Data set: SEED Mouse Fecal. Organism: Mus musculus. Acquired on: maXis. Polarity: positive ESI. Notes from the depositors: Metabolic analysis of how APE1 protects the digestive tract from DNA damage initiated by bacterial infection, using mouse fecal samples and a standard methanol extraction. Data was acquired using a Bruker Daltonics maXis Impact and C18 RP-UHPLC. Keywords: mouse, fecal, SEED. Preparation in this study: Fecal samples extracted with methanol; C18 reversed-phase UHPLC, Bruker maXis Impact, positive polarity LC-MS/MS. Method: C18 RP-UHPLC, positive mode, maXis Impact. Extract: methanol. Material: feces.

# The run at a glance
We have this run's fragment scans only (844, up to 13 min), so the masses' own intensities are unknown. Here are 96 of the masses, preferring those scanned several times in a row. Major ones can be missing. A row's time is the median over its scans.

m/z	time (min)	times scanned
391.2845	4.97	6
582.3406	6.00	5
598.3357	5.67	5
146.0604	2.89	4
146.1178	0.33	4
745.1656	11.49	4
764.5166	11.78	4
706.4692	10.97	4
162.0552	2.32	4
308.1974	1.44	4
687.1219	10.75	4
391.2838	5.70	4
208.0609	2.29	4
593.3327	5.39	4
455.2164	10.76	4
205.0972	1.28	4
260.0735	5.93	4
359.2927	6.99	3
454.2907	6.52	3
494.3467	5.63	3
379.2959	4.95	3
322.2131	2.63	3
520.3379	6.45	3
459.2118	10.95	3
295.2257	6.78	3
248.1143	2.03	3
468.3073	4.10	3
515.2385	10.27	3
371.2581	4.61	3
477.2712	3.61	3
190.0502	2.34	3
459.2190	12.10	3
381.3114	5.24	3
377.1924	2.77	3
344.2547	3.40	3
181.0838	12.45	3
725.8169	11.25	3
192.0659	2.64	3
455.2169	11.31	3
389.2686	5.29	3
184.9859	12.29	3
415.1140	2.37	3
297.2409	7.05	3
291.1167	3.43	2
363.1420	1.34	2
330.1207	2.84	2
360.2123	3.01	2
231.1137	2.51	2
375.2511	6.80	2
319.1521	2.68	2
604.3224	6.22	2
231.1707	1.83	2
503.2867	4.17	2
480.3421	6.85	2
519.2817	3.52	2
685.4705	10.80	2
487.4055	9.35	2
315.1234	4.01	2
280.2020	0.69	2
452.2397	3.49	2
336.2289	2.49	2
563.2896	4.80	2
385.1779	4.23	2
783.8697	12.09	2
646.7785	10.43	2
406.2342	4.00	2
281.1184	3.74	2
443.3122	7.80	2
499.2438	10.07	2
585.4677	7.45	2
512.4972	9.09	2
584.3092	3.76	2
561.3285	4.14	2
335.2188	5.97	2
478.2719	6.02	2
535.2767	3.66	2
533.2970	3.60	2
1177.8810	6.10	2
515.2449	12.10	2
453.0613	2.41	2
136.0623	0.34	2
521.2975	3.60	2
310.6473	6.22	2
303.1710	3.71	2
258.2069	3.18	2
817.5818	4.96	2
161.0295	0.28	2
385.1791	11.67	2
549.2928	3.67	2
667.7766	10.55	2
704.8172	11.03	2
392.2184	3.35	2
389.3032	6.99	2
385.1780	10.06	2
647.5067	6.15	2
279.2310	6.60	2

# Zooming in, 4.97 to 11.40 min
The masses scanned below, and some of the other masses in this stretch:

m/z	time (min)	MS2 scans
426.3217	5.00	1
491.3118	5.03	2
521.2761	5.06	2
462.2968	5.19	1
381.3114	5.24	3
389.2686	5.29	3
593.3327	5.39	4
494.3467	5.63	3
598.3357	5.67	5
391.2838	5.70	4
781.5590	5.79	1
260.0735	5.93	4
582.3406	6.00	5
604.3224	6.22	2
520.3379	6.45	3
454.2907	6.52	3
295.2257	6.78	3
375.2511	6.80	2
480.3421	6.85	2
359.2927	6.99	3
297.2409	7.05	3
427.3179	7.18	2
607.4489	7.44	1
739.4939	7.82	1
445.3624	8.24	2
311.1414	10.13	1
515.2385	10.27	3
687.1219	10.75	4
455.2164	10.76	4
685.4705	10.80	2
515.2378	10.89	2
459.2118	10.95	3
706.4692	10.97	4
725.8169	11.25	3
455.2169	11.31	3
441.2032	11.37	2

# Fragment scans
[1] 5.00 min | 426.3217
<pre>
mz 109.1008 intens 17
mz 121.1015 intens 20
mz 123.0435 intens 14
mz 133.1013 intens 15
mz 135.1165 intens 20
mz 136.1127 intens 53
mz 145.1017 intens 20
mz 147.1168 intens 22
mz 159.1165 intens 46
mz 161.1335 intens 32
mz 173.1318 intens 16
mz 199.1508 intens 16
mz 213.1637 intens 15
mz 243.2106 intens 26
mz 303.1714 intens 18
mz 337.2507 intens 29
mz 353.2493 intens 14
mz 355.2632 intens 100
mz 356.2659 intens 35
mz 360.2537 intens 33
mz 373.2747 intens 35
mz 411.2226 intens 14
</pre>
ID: The ion is C24H44NO5+. Class: Steroids and steroid derivatives.

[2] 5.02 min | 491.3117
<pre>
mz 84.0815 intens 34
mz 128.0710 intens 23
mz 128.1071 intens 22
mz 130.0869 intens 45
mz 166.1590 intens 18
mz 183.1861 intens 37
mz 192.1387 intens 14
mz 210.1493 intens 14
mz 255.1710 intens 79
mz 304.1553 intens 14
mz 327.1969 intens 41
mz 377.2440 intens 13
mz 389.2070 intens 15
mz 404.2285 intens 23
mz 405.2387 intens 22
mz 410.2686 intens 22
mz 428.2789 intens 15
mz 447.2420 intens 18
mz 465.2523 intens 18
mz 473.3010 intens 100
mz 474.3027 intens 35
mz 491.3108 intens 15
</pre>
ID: Mass differences fit H2O to 473.3010. Ion formula probably C27H43N2O6+. A better scan would help confirm this.

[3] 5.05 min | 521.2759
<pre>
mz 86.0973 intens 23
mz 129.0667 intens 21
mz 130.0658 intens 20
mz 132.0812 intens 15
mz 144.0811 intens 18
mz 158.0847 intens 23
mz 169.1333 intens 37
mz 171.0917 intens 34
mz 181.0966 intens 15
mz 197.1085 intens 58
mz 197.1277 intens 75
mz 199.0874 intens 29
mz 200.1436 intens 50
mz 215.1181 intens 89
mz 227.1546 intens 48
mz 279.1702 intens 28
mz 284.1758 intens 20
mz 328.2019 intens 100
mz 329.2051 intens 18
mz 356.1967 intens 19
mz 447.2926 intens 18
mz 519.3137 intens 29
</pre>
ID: Fragments with one fitting formula: 86.0973 C5H12N+.

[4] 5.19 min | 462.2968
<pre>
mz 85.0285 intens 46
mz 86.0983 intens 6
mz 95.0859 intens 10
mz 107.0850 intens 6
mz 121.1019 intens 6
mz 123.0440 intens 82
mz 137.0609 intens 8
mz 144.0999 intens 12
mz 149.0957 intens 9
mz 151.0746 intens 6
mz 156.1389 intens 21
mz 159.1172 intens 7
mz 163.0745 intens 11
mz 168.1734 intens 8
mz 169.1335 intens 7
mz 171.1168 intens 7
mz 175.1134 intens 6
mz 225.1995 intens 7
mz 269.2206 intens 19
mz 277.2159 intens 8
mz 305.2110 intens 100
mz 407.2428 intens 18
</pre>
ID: Fragments with one fitting formula: 168.1734 C11H22N+, 121.1019 C9H13+, 86.0983 C5H12N+. Tentative formulas, best first: C25H40N3O5+, score 0.14.

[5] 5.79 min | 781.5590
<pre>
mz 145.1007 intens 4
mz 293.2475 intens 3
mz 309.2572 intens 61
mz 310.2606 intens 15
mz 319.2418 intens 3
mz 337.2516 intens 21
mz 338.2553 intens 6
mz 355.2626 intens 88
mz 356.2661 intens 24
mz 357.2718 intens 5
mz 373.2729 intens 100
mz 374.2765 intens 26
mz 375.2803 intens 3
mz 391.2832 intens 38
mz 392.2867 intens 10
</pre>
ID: The ion is C48H77O8+. Class: Steroids and steroid derivatives.

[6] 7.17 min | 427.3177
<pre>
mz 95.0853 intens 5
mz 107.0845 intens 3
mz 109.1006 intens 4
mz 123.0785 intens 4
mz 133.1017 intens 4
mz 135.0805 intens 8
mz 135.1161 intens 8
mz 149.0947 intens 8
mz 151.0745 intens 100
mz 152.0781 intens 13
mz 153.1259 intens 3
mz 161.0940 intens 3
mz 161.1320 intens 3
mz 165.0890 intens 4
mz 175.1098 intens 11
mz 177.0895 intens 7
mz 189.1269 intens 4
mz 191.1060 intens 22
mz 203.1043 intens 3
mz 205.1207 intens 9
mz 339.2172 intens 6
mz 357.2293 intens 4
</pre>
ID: Ion formula probably C28H43O3+. Class: Prenol lipids.
Chance of each structure for C28H42O3 [M+H]+:
13'-Hydroxy-gamma-tocotrienol, CC(=CCCC(C)=CCCC(C)=CCCC1(C)CCc2cc(O)c(C)c(C)c2O1)CO (0.30)
other (0.70)

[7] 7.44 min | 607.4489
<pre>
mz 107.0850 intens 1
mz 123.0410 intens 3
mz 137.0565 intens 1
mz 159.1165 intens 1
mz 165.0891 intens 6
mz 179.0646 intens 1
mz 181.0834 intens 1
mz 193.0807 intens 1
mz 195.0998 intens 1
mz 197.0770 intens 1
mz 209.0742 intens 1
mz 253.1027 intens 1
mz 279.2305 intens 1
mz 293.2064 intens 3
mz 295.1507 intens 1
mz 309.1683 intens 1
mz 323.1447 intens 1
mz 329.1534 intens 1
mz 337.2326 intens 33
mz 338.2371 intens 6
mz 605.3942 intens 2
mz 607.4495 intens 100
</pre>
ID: Ion formula probably C34H64NaO7+. A better scan would help confirm this.

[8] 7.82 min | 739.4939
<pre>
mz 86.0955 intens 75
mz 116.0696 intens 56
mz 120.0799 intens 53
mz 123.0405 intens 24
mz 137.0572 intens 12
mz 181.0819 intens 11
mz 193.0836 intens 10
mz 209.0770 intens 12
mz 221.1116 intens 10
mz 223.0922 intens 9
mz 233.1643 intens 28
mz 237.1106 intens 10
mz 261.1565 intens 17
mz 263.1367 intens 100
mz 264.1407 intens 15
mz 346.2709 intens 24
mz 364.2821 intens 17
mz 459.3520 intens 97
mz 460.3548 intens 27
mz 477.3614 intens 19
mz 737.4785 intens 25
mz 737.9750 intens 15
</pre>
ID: Ion C42H67N4O7+, likely [M+H]+ of C42H66N4O7; structure open. A better scan would help confirm this.

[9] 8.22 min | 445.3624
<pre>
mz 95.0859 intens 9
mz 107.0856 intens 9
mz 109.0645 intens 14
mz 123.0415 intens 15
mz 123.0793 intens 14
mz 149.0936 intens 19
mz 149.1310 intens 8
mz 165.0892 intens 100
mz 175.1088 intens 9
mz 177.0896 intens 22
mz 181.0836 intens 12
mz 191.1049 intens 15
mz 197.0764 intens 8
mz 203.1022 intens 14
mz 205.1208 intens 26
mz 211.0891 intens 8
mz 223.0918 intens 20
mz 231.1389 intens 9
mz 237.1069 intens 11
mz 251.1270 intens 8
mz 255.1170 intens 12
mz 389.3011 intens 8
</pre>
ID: The ion is C29H49O3+. A better scan would help confirm this.

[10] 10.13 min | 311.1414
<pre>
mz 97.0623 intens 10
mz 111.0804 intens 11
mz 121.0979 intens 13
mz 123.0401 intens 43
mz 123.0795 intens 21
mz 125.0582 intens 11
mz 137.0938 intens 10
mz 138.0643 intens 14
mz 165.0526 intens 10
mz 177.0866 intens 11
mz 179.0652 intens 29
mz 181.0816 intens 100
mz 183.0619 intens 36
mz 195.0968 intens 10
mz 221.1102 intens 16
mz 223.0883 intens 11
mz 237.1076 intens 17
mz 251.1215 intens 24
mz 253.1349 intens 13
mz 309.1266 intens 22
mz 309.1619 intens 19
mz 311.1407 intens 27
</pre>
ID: Mass differences fit C2H4O2 to 251.1215.

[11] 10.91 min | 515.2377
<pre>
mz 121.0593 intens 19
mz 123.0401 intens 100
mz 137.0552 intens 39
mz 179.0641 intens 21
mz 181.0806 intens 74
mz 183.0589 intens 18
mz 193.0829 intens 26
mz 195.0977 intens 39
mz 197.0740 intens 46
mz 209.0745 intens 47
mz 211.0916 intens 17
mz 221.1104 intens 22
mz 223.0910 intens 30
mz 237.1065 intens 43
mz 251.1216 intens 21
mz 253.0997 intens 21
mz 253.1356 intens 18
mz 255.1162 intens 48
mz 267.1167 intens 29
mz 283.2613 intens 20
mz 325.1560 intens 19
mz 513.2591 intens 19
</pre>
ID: Unknown.

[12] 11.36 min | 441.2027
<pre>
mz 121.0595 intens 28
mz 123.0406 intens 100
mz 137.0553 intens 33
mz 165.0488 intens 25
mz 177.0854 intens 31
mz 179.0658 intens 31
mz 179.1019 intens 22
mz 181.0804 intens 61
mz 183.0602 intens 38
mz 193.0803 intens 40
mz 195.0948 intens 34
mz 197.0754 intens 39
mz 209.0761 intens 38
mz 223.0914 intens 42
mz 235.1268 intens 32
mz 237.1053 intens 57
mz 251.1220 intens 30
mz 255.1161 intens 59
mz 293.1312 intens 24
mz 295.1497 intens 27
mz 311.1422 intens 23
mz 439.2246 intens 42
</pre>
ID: No annotation.

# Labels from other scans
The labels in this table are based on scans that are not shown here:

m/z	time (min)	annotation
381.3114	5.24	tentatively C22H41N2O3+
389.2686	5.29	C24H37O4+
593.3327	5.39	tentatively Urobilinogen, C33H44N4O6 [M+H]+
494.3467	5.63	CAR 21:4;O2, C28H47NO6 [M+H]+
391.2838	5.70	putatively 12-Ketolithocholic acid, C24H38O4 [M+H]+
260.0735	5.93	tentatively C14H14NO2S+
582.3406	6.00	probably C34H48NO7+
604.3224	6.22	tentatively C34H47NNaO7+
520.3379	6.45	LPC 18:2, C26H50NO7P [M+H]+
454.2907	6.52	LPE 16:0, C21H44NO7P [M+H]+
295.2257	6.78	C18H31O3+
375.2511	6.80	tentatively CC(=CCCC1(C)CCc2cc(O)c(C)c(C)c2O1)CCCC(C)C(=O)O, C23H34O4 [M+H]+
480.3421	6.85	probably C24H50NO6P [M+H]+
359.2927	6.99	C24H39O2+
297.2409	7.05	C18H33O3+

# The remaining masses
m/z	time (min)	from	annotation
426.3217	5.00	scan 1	C24H44NO5+
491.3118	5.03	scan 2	tentatively C27H43N2O6+
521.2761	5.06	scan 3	unassigned
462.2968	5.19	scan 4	unassigned
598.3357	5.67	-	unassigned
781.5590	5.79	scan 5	C48H77O8+
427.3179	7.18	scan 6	tentatively C28H43O3+
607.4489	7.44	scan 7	tentatively C34H64NaO7+
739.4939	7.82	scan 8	probably C42H66N4O7 [M+H]+
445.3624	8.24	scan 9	probably C29H49O3+
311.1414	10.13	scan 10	unassigned
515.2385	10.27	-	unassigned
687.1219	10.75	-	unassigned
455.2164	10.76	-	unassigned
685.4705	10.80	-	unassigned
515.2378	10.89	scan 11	unassigned
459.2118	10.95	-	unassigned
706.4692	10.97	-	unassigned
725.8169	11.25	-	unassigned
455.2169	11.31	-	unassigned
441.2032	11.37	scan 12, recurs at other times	unassigned (perhaps background, or a peak's tail)